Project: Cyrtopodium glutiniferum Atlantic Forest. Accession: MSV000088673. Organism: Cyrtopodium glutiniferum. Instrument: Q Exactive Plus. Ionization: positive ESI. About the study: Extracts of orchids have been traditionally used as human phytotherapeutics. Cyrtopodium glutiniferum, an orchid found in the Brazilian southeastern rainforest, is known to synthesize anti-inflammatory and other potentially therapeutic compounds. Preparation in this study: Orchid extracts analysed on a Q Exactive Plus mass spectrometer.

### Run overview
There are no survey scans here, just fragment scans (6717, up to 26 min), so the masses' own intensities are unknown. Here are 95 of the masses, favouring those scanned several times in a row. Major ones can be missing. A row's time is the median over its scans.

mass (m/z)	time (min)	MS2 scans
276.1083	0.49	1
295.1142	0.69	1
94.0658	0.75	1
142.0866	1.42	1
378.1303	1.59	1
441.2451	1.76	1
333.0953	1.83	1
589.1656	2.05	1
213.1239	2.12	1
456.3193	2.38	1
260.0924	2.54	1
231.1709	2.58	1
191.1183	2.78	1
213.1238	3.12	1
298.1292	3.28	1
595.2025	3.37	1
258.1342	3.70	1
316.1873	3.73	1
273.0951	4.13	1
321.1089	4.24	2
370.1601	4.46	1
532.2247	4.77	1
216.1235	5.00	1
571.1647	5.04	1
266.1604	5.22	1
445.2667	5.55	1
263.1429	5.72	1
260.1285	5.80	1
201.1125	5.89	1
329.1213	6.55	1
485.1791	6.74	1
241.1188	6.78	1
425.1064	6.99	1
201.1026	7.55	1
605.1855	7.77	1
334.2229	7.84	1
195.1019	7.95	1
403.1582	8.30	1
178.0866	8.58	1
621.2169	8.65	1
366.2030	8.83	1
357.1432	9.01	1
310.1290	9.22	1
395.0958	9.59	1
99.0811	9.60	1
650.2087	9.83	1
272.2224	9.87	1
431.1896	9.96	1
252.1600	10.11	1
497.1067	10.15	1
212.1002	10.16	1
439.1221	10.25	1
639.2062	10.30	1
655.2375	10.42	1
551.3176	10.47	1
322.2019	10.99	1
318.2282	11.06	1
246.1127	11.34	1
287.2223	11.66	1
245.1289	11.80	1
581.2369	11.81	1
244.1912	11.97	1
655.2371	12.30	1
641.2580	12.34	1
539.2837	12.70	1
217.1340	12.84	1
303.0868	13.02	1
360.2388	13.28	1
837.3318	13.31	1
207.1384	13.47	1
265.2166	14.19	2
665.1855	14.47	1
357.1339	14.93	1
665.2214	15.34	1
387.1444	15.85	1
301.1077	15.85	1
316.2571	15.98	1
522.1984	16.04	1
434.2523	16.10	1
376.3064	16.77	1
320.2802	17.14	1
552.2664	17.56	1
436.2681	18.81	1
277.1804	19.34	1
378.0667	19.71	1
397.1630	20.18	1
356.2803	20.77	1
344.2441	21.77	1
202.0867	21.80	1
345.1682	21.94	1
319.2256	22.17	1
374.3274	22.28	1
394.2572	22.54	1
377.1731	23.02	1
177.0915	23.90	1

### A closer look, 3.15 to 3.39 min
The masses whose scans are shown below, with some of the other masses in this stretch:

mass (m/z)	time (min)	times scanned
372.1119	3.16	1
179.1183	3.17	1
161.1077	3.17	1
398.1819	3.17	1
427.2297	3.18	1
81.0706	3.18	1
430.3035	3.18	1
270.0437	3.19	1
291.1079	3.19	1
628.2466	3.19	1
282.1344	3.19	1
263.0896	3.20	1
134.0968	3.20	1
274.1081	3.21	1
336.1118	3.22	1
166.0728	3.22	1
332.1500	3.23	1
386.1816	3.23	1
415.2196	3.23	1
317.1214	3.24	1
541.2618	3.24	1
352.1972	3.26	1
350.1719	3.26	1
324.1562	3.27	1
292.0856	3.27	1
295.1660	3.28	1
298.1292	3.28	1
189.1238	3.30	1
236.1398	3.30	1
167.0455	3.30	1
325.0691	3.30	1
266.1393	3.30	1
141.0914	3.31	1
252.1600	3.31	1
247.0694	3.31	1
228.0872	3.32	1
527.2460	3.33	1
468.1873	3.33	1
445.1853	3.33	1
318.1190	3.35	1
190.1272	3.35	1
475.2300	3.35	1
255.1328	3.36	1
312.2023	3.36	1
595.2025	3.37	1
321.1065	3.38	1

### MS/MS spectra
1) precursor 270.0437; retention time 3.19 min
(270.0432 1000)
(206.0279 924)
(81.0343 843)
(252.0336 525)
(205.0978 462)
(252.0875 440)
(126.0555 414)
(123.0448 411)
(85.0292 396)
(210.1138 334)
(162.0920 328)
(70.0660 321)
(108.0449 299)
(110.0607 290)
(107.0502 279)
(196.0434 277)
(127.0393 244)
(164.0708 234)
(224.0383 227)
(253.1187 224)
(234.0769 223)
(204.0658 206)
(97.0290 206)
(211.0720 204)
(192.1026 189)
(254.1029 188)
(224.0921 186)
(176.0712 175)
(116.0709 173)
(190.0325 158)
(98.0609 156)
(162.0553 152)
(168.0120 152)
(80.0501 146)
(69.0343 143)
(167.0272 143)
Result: Best formula C11H11NO5S as [M+H]+; not identified further.
Assigned peaks:
  69.0343 C4H5O+
  70.0660 C4H8N+
  80.0501 C5H6N+
  81.0343 C5H5O+
  85.0292 C4H5O2+
  97.0290 C5H5O2+
  98.0609 C5H8NO+
  107.0502 C7H7O+
  108.0449 C6H6NO+
  110.0607 C6H8NO+
  123.0448 C7H7O2+
  126.0555 C6H8NO2+
  127.0393 C6H7O3+
  162.0553 C9H8NO2+
  162.0920 C10H12NO+
  164.0708 C9H10NO2+
  168.0120 C7H6NO2S+
  176.0712 C10H10NO2+ (loss of CH2O3S)
  190.0325 C10H8NOS+ (loss of CH4O4)
  196.0434 C9H10NO2S+ (loss of C2H2O3)
  204.0658 C11H10NO3+ (loss of H2O2S)
  206.0279 C10H8NO2S+ (loss of CH2O2 + H2O)
  224.0383 C10H10NO3S+ (loss of CH2O2)
  252.0336 C11H10NO4S+ (loss of H2O)
  270.0432 C11H12NO5S+ precursor

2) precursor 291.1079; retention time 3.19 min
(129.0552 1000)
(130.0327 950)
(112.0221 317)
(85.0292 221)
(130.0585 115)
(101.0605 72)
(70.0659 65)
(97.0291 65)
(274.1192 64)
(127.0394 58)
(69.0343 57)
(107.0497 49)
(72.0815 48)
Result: [M+H]+ of C12H18O8; a weak lead is 2,5-dimethyl-4-hydroxy-3(2H)-furanone beta-glucopyranoside, CC1=C(OC2OC(CO)C(O)C(O)C2O)C(=O)C(C)O1 or something close to it. Much of the strong signal is not assigned to this ion.

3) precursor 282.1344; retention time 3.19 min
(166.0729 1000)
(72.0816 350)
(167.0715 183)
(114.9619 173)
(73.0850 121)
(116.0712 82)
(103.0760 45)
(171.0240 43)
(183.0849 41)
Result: Small ions: 167.0715 C9H11O3+, 166.0729 C6H8N5O+, 116.0712 C5H10NO2+, 72.0816 C4H10N+. No formula scored well. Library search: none.

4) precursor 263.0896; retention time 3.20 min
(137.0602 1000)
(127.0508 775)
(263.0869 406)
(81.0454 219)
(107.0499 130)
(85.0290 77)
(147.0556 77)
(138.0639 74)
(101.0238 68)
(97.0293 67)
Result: Small ions: 127.0508 C5H7N2O2+, 107.0499 C7H7O+, 101.0238 C4H5O3+, 97.0293 C5H5O2+, 85.0290 C4H5O2+, 81.0454 C4H5N2+. Tentative formulas, best first: C10H11N6O3+ 0.20. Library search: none.

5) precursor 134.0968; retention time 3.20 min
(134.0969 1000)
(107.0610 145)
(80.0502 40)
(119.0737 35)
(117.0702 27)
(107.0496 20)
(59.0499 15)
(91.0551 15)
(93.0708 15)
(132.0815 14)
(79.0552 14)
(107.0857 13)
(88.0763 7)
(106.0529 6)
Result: Composition C9H12N+; not identified further.

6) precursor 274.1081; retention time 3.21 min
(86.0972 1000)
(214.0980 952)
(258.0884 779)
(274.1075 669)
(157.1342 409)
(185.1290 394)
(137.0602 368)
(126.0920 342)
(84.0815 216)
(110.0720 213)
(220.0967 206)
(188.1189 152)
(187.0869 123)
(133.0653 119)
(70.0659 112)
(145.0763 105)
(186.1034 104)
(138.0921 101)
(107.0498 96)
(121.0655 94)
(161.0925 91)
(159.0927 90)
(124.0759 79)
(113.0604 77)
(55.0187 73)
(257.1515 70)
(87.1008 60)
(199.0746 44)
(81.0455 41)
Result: Best ion formula, uncertain: C15H16NO4+. Another ion of the same compound would help confirm this.

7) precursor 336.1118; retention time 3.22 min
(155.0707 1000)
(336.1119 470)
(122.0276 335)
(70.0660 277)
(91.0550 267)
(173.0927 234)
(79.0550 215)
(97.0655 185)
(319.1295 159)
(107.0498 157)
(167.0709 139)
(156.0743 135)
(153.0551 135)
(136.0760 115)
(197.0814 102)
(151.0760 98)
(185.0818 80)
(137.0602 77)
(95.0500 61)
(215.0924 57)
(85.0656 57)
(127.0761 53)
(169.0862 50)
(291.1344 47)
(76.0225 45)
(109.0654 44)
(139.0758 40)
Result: Ion C13H22NO7S+, likely [M+H]+ of C13H21NO7S; structure open.
Assigned peaks:
  70.0660 C4H8N+
  76.0225 C2H6NS+
  79.0550 C6H7+
  85.0656 C5H9O+
  91.0550 C7H7+
  95.0500 C6H7O+
  97.0655 C6H9O+
  107.0498 C7H7O+
  109.0654 C7H9O+
  122.0276 C3H8NO2S+
  127.0761 C7H11O2+
  136.0760 C8H10NO+
  137.0602 C8H9O2+
  139.0758 C8H11O2+
  151.0760 C9H11O2+
  153.0551 C8H9O3+
  155.0707 C8H11O3+
  167.0709 C9H11O3+
  169.0862 C9H13O3+
  185.0818 C9H13O4+
  197.0814 C10H13O4+
  215.0924 C10H15O5+
  336.1119 C13H22NO7S+ precursor

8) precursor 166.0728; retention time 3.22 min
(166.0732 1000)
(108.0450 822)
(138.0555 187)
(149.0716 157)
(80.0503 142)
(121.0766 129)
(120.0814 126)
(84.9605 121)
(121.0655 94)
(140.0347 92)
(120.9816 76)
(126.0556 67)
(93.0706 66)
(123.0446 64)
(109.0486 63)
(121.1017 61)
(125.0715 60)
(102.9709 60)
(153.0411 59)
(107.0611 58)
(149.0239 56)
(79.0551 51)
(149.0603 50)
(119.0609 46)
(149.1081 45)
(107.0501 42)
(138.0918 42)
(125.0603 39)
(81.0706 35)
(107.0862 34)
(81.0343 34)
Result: Ion C6H8N5O+, likely [M+H]+ of C6H7N5O; structure open.

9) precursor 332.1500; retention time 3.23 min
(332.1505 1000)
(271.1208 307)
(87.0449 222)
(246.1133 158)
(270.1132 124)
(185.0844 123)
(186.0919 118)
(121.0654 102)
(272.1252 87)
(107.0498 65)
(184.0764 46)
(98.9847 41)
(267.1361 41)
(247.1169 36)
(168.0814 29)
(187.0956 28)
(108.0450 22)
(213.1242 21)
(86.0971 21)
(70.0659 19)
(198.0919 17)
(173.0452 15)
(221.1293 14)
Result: Losses from the precursor: C6H10O4 to 186.0919. Small ions: 121.0654 C8H9O+, 108.0450 C6H6NO+, 107.0498 C7H7O+, 87.0449 C4H7O2+, 86.0971 C5H12N+, 70.0659 C4H8N+. No formula scored well. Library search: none.

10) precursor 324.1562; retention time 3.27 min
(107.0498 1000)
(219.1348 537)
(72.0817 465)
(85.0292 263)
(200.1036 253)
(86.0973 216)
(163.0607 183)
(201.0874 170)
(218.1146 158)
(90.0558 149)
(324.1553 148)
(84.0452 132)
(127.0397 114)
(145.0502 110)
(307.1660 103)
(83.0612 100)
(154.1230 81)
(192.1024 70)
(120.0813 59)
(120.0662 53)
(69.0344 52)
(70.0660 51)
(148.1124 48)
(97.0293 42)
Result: Ion C15H22N3O5+, likely [M+H]+ of C15H21N3O5; structure open.
Assigned peaks:
  69.0344 C4H5O+
  70.0660 C4H8N+
  72.0817 C4H10N+
  83.0612 C4H7N2+
  84.0452 C4H6NO+
  85.0292 C4H5O2+
  86.0973 C5H12N+
  90.0558 C3H8NO2+
  97.0293 C5H5O2+
  107.0498 C7H7O+
  120.0662 C4H10NO3+
  120.0813 C8H10N+
  127.0397 C6H7O3+
  145.0502 C6H9O4+
  148.1124 C10H14N+
  154.1230 C9H16NO+
  163.0607 C6H11O5+
  192.1024 C11H14NO2+
  200.1036 C8H14N3O3+
  201.0874 C8H13N2O4+
  218.1146 C8H16N3O4+
  219.1348 C9H19N2O4+
  324.1553 C15H22N3O5+ precursor

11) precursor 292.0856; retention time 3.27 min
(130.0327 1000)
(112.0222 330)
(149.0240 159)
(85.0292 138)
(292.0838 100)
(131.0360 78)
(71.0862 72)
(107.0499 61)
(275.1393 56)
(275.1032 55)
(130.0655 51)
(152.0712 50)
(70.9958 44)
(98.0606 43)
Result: Ion C11H18NO6S+, likely [M+H]+ of C11H17NO6S; structure open.
Assigned peaks:
  70.9958 C3H3S+
  71.0862 C5H11+
  85.0292 C4H5O2+
  98.0606 C5H8NO+
  107.0499 C7H7O+
  112.0222 C5H6NS+
  130.0327 C5H8NOS+
  130.0655 C9H8N+
  149.0240 C8H5O3+
  152.0712 C8H10NO2+
  292.0838 C11H18NO6S+ precursor
Possible structures for C11H17NO6S [M+H]+ (probability):
  Cc1nc(COC2OC(CO)C(O)C(O)C2O)cs1 (in silico) (0.14)
  something else (0.86)

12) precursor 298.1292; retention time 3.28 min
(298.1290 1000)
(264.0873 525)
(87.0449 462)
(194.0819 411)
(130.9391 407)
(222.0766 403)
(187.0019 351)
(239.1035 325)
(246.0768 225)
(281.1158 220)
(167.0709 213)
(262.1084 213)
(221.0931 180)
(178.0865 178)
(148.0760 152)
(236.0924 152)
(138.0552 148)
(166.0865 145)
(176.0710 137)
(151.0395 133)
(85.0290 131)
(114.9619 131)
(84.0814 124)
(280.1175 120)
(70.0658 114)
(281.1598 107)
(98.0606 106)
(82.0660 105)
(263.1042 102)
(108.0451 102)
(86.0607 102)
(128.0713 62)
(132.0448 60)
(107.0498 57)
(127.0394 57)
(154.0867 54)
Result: Composition C14H20NO6+; not identified further.
Assigned peaks:
  70.0658 C4H8N+
  82.0660 C5H8N+
  84.0814 C5H10N+
  85.0290 C4H5O2+
  86.0607 C4H8NO+
  87.0449 C4H7O2+
  98.0606 C5H8NO+
  107.0498 C7H7O+
  108.0451 C6H6NO+
  127.0394 C6H7O3+
  128.0713 C6H10NO2+
  132.0448 C8H6NO+
  138.0552 C7H8NO2+
  148.0760 C9H10NO+
  151.0395 C8H7O3+
  154.0867 C8H12NO2+
  166.0865 C9H12NO2+
  167.0709 C9H11O3+
  176.0710 C10H10NO2+
  178.0865 C10H12NO2+
  194.0819 C10H12NO3+
  222.0766 C11H12NO4+ (loss of C3H8O2)
  236.0924 C12H14NO4+ (loss of C2H6O2)
  246.0768 C13H12NO4+
  262.1084 C14H16NO4+ (loss of 2 H2O)
  264.0873 C13H14NO5+
  298.1290 C14H20NO6+ precursor

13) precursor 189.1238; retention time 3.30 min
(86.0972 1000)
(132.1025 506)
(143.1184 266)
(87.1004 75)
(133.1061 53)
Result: Composition C8H17N2O3+; not identified further.
Assigned peaks:
  86.0972 C5H12N+
  132.1025 C6H14NO2+ (loss of C2H3NO)
  143.1184 C7H15N2O+ (loss of CH2O2)

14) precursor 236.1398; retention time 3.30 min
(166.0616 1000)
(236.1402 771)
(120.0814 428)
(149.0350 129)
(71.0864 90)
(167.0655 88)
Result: Best ion formula, uncertain: C12H18N3O2+.
Assigned peaks:
  71.0864 C5H11+
  120.0814 C8H10N+
  149.0350 C7H5N2O2+ (loss of C5H13N)
  166.0616 C7H8N3O2+ (loss of C5H10)
  236.1402 C12H18N3O2+ precursor

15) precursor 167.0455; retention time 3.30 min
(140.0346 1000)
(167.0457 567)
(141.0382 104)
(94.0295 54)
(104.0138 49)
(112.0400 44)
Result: Ion C7H7N2O3+, likely [M+H]+ of C7H6N2O3; structure open. Class: Pyridines and derivatives.
Assigned peaks:
  94.0295 C5H4NO+ (loss of C2H3NO2)
  112.0400 C5H6NO2+ (loss of C2HNO)
  140.0346 C6H6NO3+ (loss of HCN)
  167.0457 C7H7N2O3+ precursor
Possible structures for C7H6N2O3 [M+H]+ (probability):
  2-carbamoylpyridine-4-carboxylic acid, NC(=O)c1cc(C(=O)O)ccn1 (0.09)
  6-carbamoylpyridine-2-carboxylic acid, NC(=O)c1cccc(C(=O)O)n1 (0.06)
  something else (0.85)

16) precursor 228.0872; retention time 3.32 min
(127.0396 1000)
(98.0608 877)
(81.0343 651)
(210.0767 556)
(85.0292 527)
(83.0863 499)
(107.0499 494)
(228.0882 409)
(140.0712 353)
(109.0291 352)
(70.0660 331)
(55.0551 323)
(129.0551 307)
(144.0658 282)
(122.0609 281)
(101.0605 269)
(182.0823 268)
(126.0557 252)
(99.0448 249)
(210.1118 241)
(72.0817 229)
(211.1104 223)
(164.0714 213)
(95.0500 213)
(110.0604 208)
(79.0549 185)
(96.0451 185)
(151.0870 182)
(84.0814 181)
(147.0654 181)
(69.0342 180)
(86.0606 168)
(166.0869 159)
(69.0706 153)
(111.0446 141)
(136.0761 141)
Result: Composition C10H14NO5+; not identified further.
Assigned peaks:
  55.0551 C4H7+
  69.0342 C4H5O+
  69.0706 C5H9+
  70.0660 C4H8N+
  72.0817 C4H10N+
  79.0549 C6H7+
  81.0343 C5H5O+
  83.0863 C6H11+
  84.0814 C5H10N+
  85.0292 C4H5O2+
  86.0606 C4H8NO+
  95.0500 C6H7O+
  96.0451 C5H6NO+
  98.0608 C5H8NO+
  99.0448 C5H7O2+
  101.0605 C5H9O2+
  107.0499 C7H7O+
  109.0291 C6H5O2+
  110.0604 C6H8NO+
  111.0446 C6H7O2+
  122.0609 C7H8NO+
  126.0557 C6H8NO2+
  127.0396 C6H7O3+
  129.0551 C6H9O3+ (loss of C4H5NO2)
  136.0761 C8H10NO+ (loss of C2H4O4)
  140.0712 C7H10NO2+ (loss of C3H4O3)
  144.0658 C6H10NO3+ (loss of C4H4O2)
  147.0654 C6H11O4+ (loss of C4H3NO)
  164.0714 C9H10NO2+ (loss of CH2O2 + H2O)
  166.0869 C9H12NO2+ (loss of CH2O3)
  182.0823 C9H12NO3+ (loss of CH2O2)
  210.0767 C10H12NO4+ (loss of H2O)
  228.0882 C10H14NO5+ precursor

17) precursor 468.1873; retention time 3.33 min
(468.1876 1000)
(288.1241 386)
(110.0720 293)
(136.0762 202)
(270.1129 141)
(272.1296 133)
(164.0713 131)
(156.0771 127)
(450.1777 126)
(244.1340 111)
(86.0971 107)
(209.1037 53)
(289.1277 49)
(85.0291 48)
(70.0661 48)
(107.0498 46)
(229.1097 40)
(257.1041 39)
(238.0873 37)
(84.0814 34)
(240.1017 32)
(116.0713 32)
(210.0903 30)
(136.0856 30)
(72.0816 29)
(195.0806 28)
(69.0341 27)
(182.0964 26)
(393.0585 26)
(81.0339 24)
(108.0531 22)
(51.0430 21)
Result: Ion C22H30NO10+, likely [M+H]+ of C22H29NO10; structure open.
Assigned peaks:
  69.0341 C4H5O+
  70.0661 C4H8N+
  72.0816 C4H10N+
  81.0339 C5H5O+
  84.0814 C5H10N+
  85.0291 C4H5O2+
  86.0971 C5H12N+
  107.0498 C7H7O+
  116.0713 C5H10NO2+
  136.0762 C8H10NO+
  164.0713 C9H10NO2+
  195.0806 C14H11O+
  209.1037 C8H17O6+
  238.0873 C15H12NO2+
  244.1340 C15H18NO2+
  257.1041 C12H17O6+
  272.1296 C16H18NO3+
  288.1241 C16H18NO4+
  450.1777 C22H28NO9+ (loss of H2O)
  468.1876 C22H30NO10+ precursor

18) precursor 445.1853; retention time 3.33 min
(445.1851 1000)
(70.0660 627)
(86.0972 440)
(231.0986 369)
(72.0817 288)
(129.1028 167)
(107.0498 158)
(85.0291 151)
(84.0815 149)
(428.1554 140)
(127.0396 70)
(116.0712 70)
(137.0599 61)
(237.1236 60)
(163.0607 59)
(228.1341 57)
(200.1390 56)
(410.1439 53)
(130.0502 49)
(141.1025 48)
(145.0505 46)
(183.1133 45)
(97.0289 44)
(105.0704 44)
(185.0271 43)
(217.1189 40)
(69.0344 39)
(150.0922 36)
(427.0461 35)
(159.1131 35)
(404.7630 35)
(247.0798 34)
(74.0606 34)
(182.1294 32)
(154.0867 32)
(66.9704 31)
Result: Small ions: 154.0867 C8H12NO2+, 150.0922 C9H12NO+, 145.0505 C6H9O4+, 130.0502 C5H8NO3+, 129.1028 C6H13N2O+, 127.0396 C6H7O3+, 116.0712 C5H10NO2+, 107.0498 C7H7O+, 105.0704 C8H9+, 97.0289 C5H5O2+, 86.0972 C5H12N+, 85.0291 C4H5O2+, 84.0815 C5H10N+, 74.0606 C3H8NO+, 72.0817 C4H10N+. Commonly read as 86.0972 (leucine or isoleucine immonium), 84.0815 (lysine or pipecolate immonium), though other structures fit. No formula scored well. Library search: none.

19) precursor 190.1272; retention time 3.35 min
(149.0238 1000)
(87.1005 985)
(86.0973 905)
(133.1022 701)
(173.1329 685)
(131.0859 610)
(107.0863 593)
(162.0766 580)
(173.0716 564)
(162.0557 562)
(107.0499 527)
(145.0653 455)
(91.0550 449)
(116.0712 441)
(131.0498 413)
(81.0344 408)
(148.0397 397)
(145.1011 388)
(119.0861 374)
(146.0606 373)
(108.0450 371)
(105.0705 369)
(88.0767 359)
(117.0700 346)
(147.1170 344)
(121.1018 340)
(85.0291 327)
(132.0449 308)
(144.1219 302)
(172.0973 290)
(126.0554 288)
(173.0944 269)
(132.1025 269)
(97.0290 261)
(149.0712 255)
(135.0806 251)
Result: Composition C8H17N2O3+; not identified further. The selected precursor is its M+1 isotope peak.

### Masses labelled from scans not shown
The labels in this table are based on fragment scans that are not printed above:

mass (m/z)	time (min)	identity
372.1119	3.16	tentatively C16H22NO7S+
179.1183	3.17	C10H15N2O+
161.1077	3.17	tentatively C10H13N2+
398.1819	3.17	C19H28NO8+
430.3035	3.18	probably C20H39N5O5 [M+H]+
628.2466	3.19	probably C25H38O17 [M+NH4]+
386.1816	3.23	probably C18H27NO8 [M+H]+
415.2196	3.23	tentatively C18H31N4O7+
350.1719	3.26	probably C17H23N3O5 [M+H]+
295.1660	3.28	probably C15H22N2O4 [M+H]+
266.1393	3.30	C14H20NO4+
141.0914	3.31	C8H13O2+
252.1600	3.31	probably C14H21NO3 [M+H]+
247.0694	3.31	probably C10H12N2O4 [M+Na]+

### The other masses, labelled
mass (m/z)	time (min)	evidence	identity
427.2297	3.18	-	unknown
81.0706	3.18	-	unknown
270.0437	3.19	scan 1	probably C11H11NO5S [M+H]+
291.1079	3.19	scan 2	tentatively 2,5-dimethyl-4-hydroxy-3(2H)-furanone beta-glucopyranoside or an isomer, C12H18O8 [M+H]+ (the spectrum may be mixed)
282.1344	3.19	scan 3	unknown
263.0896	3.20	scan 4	unknown
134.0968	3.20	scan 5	probably C9H12N+
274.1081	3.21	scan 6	tentatively C15H16NO4+
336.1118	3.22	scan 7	probably C13H21NO7S [M+H]+
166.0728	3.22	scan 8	probably C6H7N5O [M+H]+
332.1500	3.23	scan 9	unknown
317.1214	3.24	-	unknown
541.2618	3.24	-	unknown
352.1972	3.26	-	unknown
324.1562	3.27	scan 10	probably C15H21N3O5 [M+H]+
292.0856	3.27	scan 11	probably C11H17NO6S [M+H]+
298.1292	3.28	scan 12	C14H20NO6+
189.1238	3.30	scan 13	C8H17N2O3+
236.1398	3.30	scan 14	tentatively C12H18N3O2+
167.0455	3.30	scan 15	probably C7H6N2O3 [M+H]+
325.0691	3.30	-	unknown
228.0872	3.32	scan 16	C10H14NO5+
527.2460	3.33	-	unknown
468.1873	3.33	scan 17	probably C22H29NO10 [M+H]+
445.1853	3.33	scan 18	unknown
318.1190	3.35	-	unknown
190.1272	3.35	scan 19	perhaps an isotope peak of C8H17N2O3+
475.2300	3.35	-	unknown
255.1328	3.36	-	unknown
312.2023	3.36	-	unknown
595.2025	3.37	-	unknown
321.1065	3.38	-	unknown